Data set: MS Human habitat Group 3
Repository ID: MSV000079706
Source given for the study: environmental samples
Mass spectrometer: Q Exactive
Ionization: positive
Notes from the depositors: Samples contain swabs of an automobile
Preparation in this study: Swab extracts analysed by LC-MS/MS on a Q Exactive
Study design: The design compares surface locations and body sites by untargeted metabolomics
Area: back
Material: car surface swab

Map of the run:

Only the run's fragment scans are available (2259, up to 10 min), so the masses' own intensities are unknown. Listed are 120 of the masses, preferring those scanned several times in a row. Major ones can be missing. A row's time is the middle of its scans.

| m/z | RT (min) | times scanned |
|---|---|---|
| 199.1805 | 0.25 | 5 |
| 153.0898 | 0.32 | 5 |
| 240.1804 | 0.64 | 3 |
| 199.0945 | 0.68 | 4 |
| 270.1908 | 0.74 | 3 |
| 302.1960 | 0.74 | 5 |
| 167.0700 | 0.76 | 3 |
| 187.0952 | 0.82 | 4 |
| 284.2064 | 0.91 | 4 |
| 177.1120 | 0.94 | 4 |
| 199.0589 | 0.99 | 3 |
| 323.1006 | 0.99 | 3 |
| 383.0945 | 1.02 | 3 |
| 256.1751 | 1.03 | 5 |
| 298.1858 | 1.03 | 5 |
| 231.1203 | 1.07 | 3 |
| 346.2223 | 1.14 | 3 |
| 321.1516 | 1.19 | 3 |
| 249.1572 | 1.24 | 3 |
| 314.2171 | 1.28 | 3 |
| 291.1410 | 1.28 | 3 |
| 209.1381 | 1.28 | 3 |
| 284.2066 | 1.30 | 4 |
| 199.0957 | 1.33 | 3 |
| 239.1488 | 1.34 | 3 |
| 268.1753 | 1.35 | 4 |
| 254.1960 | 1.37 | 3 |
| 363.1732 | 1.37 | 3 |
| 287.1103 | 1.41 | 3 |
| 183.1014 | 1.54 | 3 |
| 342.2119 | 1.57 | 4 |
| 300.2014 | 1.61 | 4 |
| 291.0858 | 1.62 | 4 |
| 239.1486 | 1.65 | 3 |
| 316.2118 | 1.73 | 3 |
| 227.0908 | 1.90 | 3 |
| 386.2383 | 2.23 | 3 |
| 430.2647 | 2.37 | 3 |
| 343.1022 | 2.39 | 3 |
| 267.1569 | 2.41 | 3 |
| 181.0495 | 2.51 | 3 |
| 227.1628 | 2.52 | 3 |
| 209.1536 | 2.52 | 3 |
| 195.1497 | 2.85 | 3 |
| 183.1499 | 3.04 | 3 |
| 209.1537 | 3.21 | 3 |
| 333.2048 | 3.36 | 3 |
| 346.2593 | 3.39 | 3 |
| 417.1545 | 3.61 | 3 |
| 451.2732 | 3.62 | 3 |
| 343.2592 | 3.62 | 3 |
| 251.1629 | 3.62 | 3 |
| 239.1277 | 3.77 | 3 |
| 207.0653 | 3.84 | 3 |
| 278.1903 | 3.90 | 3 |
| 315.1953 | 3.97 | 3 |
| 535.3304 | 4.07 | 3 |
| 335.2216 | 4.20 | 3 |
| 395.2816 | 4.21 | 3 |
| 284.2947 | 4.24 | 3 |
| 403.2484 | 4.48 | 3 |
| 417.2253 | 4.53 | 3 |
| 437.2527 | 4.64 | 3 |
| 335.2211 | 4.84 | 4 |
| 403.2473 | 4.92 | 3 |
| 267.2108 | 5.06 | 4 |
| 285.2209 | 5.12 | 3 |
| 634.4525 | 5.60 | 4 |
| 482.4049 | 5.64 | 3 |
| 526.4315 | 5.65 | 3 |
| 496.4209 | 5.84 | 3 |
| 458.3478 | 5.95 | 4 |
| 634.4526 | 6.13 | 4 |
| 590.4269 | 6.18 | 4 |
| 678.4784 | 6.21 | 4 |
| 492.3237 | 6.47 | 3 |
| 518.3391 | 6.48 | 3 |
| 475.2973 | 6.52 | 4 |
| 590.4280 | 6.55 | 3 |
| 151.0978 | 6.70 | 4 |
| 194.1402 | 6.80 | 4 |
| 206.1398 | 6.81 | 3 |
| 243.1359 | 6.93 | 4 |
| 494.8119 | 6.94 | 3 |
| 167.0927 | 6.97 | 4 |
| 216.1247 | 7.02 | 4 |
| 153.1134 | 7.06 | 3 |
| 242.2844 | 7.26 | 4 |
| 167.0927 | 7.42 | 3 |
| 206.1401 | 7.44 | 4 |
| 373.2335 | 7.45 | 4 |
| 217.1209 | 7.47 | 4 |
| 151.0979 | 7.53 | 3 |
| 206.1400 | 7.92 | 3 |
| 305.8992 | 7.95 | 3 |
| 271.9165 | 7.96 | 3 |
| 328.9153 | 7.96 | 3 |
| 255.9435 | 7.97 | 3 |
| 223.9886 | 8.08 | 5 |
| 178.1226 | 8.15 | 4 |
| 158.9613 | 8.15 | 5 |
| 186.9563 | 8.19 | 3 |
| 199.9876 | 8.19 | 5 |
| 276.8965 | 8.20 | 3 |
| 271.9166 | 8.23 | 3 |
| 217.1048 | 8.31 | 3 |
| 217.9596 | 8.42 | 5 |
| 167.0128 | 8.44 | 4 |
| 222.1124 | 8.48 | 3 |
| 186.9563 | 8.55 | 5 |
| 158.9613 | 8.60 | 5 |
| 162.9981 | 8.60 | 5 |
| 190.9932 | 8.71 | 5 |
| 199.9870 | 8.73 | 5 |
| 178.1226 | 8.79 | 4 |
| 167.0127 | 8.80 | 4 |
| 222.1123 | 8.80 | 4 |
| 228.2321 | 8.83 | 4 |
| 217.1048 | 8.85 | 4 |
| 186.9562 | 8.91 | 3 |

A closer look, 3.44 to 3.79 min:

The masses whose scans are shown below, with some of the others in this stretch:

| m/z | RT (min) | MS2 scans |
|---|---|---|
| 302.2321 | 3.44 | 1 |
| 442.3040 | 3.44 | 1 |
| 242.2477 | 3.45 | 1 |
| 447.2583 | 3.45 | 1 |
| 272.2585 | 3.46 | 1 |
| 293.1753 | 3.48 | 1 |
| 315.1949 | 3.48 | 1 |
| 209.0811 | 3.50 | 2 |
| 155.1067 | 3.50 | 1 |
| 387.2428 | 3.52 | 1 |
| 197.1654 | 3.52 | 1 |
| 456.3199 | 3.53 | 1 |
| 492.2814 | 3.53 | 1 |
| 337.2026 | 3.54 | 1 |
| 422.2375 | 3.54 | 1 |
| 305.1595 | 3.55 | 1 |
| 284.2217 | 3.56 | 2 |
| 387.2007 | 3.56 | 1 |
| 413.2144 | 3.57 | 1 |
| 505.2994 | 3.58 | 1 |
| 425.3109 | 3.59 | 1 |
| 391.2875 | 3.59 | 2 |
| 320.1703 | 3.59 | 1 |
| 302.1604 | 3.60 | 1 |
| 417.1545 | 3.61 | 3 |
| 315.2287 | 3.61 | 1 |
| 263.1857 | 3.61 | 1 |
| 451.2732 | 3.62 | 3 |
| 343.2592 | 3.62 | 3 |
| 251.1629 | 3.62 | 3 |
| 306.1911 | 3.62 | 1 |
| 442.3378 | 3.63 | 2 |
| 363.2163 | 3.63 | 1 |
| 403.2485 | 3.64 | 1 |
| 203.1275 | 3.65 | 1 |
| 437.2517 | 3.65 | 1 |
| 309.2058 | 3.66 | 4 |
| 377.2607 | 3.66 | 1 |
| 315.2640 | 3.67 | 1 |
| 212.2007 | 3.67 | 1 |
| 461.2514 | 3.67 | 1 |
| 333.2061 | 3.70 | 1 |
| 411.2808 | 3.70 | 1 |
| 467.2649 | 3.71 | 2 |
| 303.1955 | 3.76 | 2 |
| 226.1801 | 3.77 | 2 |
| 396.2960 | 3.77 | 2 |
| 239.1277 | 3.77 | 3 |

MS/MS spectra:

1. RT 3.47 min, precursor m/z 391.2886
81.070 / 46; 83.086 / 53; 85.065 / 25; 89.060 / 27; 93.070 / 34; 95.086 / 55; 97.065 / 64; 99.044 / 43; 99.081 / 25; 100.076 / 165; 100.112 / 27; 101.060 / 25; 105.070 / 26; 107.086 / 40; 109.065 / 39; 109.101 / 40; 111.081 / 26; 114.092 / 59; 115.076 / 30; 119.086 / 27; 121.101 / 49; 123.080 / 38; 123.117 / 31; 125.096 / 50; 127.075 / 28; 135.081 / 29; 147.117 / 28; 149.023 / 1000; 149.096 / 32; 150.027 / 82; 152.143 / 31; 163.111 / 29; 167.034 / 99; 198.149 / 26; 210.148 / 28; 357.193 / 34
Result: Fragments with one fitting formula: 114.092 C6H12NO+, 100.076 C5H10NO+, 97.065 C6H9O+, 95.086 C7H11+, 83.086 C6H11+.

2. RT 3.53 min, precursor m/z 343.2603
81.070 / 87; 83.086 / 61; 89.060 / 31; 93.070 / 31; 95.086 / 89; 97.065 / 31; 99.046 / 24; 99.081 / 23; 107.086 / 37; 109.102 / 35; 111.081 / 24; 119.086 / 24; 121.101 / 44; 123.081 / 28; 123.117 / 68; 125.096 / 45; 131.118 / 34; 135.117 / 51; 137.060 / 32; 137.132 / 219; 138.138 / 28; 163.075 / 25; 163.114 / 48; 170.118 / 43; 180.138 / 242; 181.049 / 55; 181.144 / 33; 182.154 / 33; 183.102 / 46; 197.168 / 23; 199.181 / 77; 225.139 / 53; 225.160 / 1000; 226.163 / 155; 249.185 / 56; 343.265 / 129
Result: Fragments with one fitting formula: 137.132 C10H17+, 135.117 C10H15+, 123.117 C9H15+, 95.086 C7H11+, 83.086 C6H11+, 81.070 C6H9+. Formula candidates: C18H35N2O4+, score 0.12.

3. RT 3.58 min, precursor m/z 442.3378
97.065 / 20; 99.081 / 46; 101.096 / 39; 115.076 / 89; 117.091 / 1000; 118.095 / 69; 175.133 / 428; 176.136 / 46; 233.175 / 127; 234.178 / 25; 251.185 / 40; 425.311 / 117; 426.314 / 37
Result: [M+NH4]+ of C21H44O8, probably PPG (7), CC(O)COC(C)COC(C)COC(C)COC(C)COC(C)COC(C)CO. Likely class: Organooxygen compounds.
Candidates for C21H44O8 [M+NH4]+, with the chance of each:
PPG (7), CC(O)COC(C)COC(C)COC(C)COC(C)COC(C)COC(C)CO 75%
CC(O)COCC(C)OCC(C)OCC(C)OCC(C)OCC(C)OCC(C)O 4%
none of these 21%
Peak assignments:
99.081: C6H11O+
115.076: C6H11O2+
117.091: C6H13O2+
175.133: C9H19O3+
233.175: C12H25O4+
425.311: C21H45O8+ (NH3 lost)

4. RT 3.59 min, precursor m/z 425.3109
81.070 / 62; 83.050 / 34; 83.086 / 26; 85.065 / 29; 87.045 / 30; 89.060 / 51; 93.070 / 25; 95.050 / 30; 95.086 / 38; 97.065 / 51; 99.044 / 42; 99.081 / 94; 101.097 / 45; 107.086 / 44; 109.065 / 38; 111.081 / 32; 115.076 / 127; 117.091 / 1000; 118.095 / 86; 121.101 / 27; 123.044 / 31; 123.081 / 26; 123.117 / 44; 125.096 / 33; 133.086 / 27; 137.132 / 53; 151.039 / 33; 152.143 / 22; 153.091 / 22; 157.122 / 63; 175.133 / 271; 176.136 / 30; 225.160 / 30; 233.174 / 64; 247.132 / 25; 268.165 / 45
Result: Comes out with scan 3, and the two masses fit one molecule, C21H44O8, as [M+NH4]+ there and [M+H]+ here. [M+H]+ of C21H44O8; probably PPG (7), CC(O)COC(C)COC(C)COC(C)COC(C)COC(C)COC(C)CO or a near isomer. Likely class: Organooxygen compounds.
Candidates for C21H44O8 [M+H]+, with the chance of each:
PPG (7), CC(O)COC(C)COC(C)COC(C)COC(C)COC(C)COC(C)CO 34%
OCCCOCCCOCCCOCCCOCCCOCCCOCCCO 5%
CC(O)COCC(C)OCC(C)OCC(C)OCC(C)OCC(C)OCC(C)O 4%
none of these 57%
Peak assignments:
81.070: C6H9+
89.060: C4H9O2+
97.065: C6H9O+
99.044: C5H7O2+
99.081: C6H11O+
101.097: C6H13O+
107.086: C8H11+
115.076: C6H11O2+
117.091: C6H13O2+
123.117: C9H15+
137.132: C10H17+
157.122: C9H17O2+
175.133: C9H19O3+
233.174: C12H25O4+

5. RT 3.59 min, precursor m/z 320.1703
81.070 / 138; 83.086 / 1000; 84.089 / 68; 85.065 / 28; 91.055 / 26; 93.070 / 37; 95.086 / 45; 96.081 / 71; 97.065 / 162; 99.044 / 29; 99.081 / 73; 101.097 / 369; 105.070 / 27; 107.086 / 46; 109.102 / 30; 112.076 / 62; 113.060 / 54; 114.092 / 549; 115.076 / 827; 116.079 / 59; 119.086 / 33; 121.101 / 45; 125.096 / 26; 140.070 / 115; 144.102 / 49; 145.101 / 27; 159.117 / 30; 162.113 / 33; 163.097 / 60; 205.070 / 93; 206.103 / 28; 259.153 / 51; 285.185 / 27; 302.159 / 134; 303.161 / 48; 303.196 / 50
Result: C14H26NO7+; most likely C14H25NO7 as [M+H]+. No structure assigned.
Peak assignments:
81.070: C6H9+
83.086: C6H11+
95.086: C7H11+
96.081: C6H10N+
97.065: C6H9O+
99.081: C6H11O+
101.097: C6H13O+
107.086: C8H11+
112.076: C6H10NO+
113.060: C6H9O2+
114.092: C6H12NO+
115.076: C6H11O2+
121.101: C9H13+
140.070: C7H10NO2+
144.102: C7H14NO2+
163.097: C7H15O4+
205.070: C8H13O6+
302.159: C14H24NO6+ (H2O lost)

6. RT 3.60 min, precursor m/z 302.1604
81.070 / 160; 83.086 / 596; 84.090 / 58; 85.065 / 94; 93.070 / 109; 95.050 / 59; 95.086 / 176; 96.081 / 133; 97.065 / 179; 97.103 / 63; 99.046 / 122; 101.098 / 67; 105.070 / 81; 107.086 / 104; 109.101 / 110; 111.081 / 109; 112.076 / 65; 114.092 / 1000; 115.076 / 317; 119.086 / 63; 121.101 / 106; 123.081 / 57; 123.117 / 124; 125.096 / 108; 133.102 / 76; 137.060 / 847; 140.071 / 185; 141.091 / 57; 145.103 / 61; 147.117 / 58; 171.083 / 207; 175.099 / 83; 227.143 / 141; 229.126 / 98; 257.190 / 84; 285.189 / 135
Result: Comes out with scan 5, and the two masses fit one molecule, C14H25NO7, as [M+H]+ there and [M+H-H2O]+ here. So this ion is probably C14H24NO6+.
Peak assignments:
81.070: C6H9+
83.086: C6H11+
85.065: C5H9O+
93.070: C7H9+
95.050: C6H7O+
95.086: C7H11+
96.081: C6H10N+
97.065: C6H9O+
105.070: C8H9+
107.086: C8H11+
109.101: C8H13+
111.081: C7H11O+
112.076: C6H10NO+
114.092: C6H12NO+
115.076: C6H11O2+
119.086: C9H11+
121.101: C9H13+
123.081: C8H11O+
123.117: C9H15+
125.096: C8H13O+
137.060: C8H9O2+
140.071: C7H10NO2+
141.091: C8H13O2+
147.117: C11H15+

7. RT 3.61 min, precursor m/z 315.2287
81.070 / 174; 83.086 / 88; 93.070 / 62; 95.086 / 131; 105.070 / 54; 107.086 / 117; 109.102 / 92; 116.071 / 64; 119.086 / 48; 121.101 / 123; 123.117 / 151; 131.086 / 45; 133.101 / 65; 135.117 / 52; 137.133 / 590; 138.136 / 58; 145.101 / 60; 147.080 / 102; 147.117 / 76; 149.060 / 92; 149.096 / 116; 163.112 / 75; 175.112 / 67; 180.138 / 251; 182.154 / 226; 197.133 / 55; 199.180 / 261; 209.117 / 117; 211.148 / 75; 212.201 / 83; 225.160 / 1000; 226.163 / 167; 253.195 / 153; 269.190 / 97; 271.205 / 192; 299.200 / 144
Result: Fragments with one fitting formula: 147.117 C11H15+, 137.133 C10H17+, 135.117 C10H15+, 123.117 C9H15+, 121.101 C9H13+, 116.071 C5H10NO2+, 109.102 C8H13+, 107.086 C8H11+, 105.070 C8H9+, 95.086 C7H11+, 93.070 C7H9+, 83.086 C6H11+, 81.070 C6H9+.

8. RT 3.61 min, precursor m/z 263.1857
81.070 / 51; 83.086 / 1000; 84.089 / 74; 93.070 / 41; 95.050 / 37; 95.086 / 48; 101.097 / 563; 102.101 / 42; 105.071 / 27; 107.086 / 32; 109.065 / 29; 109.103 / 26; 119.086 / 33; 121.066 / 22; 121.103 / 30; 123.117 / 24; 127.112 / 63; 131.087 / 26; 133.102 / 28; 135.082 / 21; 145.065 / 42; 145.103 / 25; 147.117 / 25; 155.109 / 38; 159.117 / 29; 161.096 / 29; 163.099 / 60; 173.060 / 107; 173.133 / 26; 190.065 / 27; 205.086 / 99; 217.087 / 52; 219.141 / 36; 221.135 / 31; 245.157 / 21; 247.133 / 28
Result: Best ion formula, uncertain: C13H27O5+.
Peak assignments:
81.070: C6H9+
83.086: C6H11+
93.070: C7H9+
95.086: C7H11+
101.097: C6H13O+
127.112: C8H15O+

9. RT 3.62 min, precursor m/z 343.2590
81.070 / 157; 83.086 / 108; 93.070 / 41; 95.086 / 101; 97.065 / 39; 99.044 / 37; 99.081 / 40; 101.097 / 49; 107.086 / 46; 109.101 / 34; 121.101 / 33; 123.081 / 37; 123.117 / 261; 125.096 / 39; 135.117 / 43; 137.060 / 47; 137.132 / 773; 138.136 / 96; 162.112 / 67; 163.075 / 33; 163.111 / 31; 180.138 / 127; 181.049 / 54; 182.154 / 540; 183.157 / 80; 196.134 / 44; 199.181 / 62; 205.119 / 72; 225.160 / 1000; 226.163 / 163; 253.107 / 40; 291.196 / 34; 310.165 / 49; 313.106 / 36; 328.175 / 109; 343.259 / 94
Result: Composition C18H35N2O4+; not identified further. Another ion of the same compound would help confirm this.
Peak assignments:
81.070: C6H9+
83.086: C6H11+
93.070: C7H9+
95.086: C7H11+
99.081: C6H11O+
101.097: C6H13O+
107.086: C8H11+
123.117: C9H15+
135.117: C10H15+
137.060: C8H9O2+
137.132: C10H17+
162.112: C7H16NO3+
180.138: C11H18NO+
181.049: C9H9O4+
182.154: C11H20NO+
196.134: C11H18NO2+
199.181: C11H23N2O+
205.119: C8H17N2O4+
225.160: C12H21N2O2+
343.259: precursor

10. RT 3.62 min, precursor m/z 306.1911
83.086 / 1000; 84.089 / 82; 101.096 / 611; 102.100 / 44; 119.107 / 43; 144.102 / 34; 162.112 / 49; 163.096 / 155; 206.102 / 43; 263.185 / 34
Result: Composition C14H28NO6+; not identified further.
Peak assignments:
83.086: C6H11+
101.096: C6H13O+
119.107: C6H15O2+
162.112: C7H16NO3+
163.096: C7H15O4+
206.102: C8H16NO5+

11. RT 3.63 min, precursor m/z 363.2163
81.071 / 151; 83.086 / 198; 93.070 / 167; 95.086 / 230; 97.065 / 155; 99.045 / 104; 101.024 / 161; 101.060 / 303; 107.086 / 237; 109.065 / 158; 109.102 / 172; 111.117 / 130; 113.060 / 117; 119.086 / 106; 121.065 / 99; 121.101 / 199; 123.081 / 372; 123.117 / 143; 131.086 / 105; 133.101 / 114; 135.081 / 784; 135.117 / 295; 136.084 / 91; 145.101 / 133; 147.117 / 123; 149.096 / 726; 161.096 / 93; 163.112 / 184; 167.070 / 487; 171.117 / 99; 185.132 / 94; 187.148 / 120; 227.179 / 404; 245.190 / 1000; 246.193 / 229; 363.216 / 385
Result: C21H31O5+; most likely C21H30O5 as [M+H]+. No structure assigned.
Candidates for C21H30O5 [M+H]+, with the chance of each:
CC1(COC(=O)CCC(=O)O)CCCC2(C)C3CCC(=O)C=C3CCC12 9%
C=CC1CCC23CCC(=O)C2C(C(C)CC3)C(OC(=O)COC(C)=O)C1 6%
none of these 85%
Peak assignments:
81.071: C6H9+
83.086: C6H11+
93.070: C7H9+
95.086: C7H11+
97.065: C6H9O+
99.045: C5H7O2+
101.024: C4H5O3+
101.060: C5H9O2+
107.086: C8H11+
109.065: C7H9O+
109.102: C8H13+
111.117: C8H15+
113.060: C6H9O2+
119.086: C9H11+
121.065: C8H9O+
121.101: C9H13+
123.081: C8H11O+
123.117: C9H15+
131.086: C10H11+
135.081: C9H11O+
135.117: C10H15+
145.101: C11H13+
147.117: C11H15+
149.096: C10H13O+
161.096: C11H13O+
163.112: C11H15O+
167.070: C9H11O3+
171.117: C13H15+
185.132: C14H17+
187.148: C14H19+
227.179: C17H23+
245.190: C17H25O+
363.216: precursor

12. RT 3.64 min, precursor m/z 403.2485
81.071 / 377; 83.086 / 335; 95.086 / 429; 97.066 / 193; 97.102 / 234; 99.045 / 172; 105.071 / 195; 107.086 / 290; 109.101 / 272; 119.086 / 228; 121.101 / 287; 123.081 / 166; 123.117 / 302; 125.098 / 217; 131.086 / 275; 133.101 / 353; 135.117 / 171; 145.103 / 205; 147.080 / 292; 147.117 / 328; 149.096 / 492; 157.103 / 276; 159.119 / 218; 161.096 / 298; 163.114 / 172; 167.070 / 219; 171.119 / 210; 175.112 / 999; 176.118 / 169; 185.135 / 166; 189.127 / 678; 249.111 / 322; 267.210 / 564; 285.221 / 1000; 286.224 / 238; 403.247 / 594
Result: C24H35O5+; most likely C24H34O5 as [M+H]+. No structure assigned. Likely class: Prenol lipids.
Peak assignments:
83.086: C6H11+
95.086: C7H11+
97.102: C7H13+
99.045: C5H7O2+
107.086: C8H11+
109.101: C8H13+
119.086: C9H11+
121.101: C9H13+
123.081: C8H11O+
123.117: C9H15+
131.086: C10H11+
135.117: C10H15+
147.080: C10H11O+
147.117: C11H15+
149.096: C10H13O+
161.096: C11H13O+
167.070: C9H11O3+
175.112: C12H15O+
189.127: C13H17O+
249.111: C14H17O4+
267.210: C20H27+
285.221: C20H29O+
403.247: precursor

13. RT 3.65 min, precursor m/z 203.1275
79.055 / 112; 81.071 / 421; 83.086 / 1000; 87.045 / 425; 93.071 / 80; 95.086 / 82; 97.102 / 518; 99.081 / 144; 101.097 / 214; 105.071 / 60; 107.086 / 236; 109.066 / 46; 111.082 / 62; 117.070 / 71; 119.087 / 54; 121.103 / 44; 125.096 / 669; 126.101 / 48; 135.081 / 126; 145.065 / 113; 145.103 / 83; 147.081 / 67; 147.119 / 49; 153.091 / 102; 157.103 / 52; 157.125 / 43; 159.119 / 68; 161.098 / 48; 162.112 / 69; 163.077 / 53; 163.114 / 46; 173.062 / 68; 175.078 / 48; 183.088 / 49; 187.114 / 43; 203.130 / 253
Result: C10H19O4+; most likely C10H18O4 as [M+H]+. No structure assigned.
Candidates for C10H18O4 [M+H]+, with the chance of each:
COC(=O)CCCCCCCC(=O)O 26%
Sebacic acid, O=C(O)CCCCCCCCC(=O)O 6%
none of these 68%
Peak assignments:
79.055: C6H7+
81.071: C6H9+
83.086: C6H11+
87.045: C4H7O2+
95.086: C7H11+
97.102: C7H13+
99.081: C6H11O+
101.097: C6H13O+
107.086: C8H11+
117.070: C9H9+
125.096: C8H13O+ (C2H6O3 lost)
135.081: C9H11O+
153.091: C9H13O2+
203.130: precursor

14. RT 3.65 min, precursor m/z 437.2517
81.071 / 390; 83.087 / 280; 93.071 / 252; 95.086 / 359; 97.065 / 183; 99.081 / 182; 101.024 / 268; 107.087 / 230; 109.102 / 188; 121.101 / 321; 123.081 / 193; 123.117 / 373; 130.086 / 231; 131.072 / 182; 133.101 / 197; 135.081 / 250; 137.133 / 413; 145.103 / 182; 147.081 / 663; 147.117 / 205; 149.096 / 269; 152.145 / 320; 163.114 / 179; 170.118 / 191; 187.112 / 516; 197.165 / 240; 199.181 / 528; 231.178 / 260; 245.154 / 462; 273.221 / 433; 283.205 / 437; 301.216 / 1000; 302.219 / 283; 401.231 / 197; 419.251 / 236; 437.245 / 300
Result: Precursor loses 2 H2O to 401.231. Fragments with one fitting formula: 147.117 C11H15+, 137.133 C10H17+, 123.117 C9H15+, 121.101 C9H13+, 109.102 C8H13+, 101.024 C4H5O3+, 99.081 C6H11O+, 97.065 C6H9O+, 95.086 C7H11+, 81.071 C6H9+.

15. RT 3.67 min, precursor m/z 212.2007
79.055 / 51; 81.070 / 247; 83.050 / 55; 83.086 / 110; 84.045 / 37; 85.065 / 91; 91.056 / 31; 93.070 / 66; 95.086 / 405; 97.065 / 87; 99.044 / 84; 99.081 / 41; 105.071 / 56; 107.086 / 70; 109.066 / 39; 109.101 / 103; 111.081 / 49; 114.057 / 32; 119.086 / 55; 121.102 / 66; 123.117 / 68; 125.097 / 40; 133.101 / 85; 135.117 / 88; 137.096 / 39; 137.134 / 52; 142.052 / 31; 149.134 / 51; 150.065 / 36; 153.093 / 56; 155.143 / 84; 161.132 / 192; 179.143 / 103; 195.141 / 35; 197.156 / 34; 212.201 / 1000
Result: Composition C13H26NO+; not identified further.
Peak assignments:
79.055: C6H7+
81.070: C6H9+
83.050: C5H7O+
83.086: C6H11+
84.045: C4H6NO+
85.065: C5H9O+
93.070: C7H9+
95.086: C7H11+
97.065: C6H9O+
99.081: C6H11O+
105.071: C8H9+
107.086: C8H11+
109.101: C8H13+
111.081: C7H11O+
123.117: C9H15+ (C4H11NO lost)
125.097: C8H13O+ (C5H13N lost)
135.117: C10H15+
155.143: C10H19O+ (C3H7N lost)
212.201: precursor

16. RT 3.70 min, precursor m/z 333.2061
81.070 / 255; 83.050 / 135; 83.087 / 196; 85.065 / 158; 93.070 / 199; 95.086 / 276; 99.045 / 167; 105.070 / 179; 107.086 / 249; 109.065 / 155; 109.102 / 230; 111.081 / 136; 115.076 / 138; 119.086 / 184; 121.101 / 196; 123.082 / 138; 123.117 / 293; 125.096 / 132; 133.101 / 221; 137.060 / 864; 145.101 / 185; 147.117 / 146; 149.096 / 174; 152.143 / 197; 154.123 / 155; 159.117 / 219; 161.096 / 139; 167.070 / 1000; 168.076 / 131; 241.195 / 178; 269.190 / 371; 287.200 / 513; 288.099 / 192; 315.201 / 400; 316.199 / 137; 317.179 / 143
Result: Precursor loses CH2O2 to 287.200, CH2O2 + H2O to 269.190. Fragments with one fitting formula: 159.117 C12H15+, 152.143 C10H18N+, 147.117 C11H15+, 145.101 C11H13+, 123.117 C9H15+, 121.101 C9H13+, 119.086 C9H11+, 115.076 C6H11O2+, 111.081 C7H11O+, 109.102 C8H13+, 109.065 C7H9O+, 107.086 C8H11+, 105.070 C8H9+, 99.045 C5H7O2+, 95.086 C7H11+, 93.070 C7H9+, 85.065 C5H9O+, 83.050 C5H7O+, 81.070 C6H9+.

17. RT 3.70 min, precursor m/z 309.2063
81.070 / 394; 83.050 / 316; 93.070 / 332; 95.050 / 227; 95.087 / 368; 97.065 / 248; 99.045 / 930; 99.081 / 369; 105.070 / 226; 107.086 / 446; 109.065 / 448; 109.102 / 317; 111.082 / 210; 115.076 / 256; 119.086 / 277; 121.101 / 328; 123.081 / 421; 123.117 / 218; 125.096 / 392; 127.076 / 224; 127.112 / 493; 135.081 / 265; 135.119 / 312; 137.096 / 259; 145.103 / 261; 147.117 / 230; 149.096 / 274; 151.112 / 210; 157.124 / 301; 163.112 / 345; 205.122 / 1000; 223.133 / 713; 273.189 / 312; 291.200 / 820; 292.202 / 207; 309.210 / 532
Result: Fragments with one fitting formula: 147.117 C11H15+, 125.096 C8H13O+, 123.117 C9H15+, 123.081 C8H11O+, 121.101 C9H13+, 119.086 C9H11+, 115.076 C6H11O2+, 109.102 C8H13+, 109.065 C7H9O+, 107.086 C8H11+, 105.070 C8H9+, 99.081 C6H11O+, 99.045 C5H7O2+, 97.065 C6H9O+, 95.050 C6H7O+, 93.070 C7H9+, 83.050 C5H7O+, 81.070 C6H9+.

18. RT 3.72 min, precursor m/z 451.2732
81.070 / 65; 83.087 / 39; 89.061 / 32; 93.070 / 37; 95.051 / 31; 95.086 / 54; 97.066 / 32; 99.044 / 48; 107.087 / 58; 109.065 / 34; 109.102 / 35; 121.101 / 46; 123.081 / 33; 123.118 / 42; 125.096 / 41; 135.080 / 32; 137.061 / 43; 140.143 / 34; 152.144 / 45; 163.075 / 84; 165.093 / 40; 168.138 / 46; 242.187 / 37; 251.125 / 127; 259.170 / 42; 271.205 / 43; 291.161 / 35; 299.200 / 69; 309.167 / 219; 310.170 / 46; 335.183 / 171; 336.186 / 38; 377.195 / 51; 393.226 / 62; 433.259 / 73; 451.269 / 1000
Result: Fragments with one fitting formula: 152.144 C10H18N+, 140.143 C9H18N+, 121.101 C9H13+, 109.102 C8H13+, 109.065 C7H9O+, 99.044 C5H7O2+, 95.086 C7H11+, 93.070 C7H9+, 81.070 C6H9+.

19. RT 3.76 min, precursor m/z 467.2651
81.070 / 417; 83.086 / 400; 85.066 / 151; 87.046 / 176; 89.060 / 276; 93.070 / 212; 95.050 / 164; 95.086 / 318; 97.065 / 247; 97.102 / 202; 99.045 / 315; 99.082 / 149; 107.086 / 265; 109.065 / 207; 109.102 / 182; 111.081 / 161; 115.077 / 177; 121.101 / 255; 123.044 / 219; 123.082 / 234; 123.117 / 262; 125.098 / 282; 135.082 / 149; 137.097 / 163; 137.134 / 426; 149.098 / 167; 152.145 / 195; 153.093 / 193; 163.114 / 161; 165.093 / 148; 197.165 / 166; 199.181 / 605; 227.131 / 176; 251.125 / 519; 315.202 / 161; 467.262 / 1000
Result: Fragments with one fitting formula: 137.097 C9H13O+, 123.117 C9H15+, 121.101 C9H13+, 111.081 C7H11O+, 109.102 C8H13+, 109.065 C7H9O+, 107.086 C8H11+, 99.045 C5H7O2+, 97.102 C7H13+, 97.065 C6H9O+, 95.086 C7H11+, 95.050 C6H7O+, 93.070 C7H9+, 89.060 C4H9O2+, 83.086 C6H11+, 81.070 C6H9+.

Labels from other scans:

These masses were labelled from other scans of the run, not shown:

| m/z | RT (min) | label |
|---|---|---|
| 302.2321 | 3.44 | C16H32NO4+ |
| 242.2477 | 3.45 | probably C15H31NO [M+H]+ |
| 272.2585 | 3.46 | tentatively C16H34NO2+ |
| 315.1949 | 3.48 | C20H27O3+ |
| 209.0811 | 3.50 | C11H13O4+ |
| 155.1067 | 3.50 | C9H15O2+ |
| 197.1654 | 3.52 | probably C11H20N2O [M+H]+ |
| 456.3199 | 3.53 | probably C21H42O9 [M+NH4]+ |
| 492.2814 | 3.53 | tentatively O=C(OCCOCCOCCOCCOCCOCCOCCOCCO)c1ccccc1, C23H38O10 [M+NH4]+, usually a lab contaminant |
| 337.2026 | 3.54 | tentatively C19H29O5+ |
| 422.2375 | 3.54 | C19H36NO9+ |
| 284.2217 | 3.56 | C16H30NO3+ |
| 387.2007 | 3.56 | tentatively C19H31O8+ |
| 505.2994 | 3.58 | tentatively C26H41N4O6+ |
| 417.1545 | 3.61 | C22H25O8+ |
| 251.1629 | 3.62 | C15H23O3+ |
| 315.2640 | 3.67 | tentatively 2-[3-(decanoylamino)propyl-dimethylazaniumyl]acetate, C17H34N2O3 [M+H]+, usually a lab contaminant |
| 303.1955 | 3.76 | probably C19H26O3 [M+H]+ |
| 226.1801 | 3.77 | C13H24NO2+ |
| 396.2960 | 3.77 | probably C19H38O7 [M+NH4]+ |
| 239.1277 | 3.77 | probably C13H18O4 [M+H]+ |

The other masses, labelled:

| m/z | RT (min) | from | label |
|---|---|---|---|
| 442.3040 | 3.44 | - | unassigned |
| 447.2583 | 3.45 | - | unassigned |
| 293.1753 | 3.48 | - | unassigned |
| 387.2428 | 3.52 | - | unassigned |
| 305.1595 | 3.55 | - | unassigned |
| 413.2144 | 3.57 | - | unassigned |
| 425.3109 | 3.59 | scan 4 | likely PPG (7) or an isomer, C21H44O8 [M+H]+, usually a lab contaminant |
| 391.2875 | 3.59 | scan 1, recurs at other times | unassigned (perhaps background, or a peak's tail) |
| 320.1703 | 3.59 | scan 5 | probably C14H25NO7 [M+H]+ |
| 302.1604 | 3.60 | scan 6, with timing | probably [M+H-H2O]+ of the molecule that gives 320.1703 (C14H25NO7) |
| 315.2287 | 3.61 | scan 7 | unassigned |
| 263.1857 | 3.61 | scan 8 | tentatively C13H27O5+ |
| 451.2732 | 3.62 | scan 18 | unassigned |
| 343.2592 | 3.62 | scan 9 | probably C18H35N2O4+ |
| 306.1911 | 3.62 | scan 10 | C14H28NO6+ |
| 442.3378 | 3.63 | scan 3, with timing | probably [M+NH4]+ of the molecule that gives 425.3109 (likely PPG (7) or an isomer), usually a lab contaminant |
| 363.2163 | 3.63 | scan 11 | probably C21H30O5 [M+H]+ |
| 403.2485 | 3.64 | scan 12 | probably C24H34O5 [M+H]+ |
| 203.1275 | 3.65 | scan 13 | probably C10H18O4 [M+H]+ |
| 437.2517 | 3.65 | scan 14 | unassigned |
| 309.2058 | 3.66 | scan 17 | unassigned |
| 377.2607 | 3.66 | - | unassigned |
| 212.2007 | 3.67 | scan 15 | C13H26NO+ |
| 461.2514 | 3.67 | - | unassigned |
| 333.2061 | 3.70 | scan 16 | unassigned |
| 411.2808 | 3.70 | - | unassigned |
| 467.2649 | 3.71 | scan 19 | unassigned |

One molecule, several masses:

- At 3.59 min, 2 masses probably come from one molecule, likely PPG (7) or an isomer (C21H44O8), usually a lab contaminant: 425.3109 [M+H]+ and 442.3378 [M+NH4]+.
- At 3.59 min, 2 masses probably come from one molecule, C14H25NO7: 320.1703 [M+H]+ and 302.1604 [M+H-H2O]+.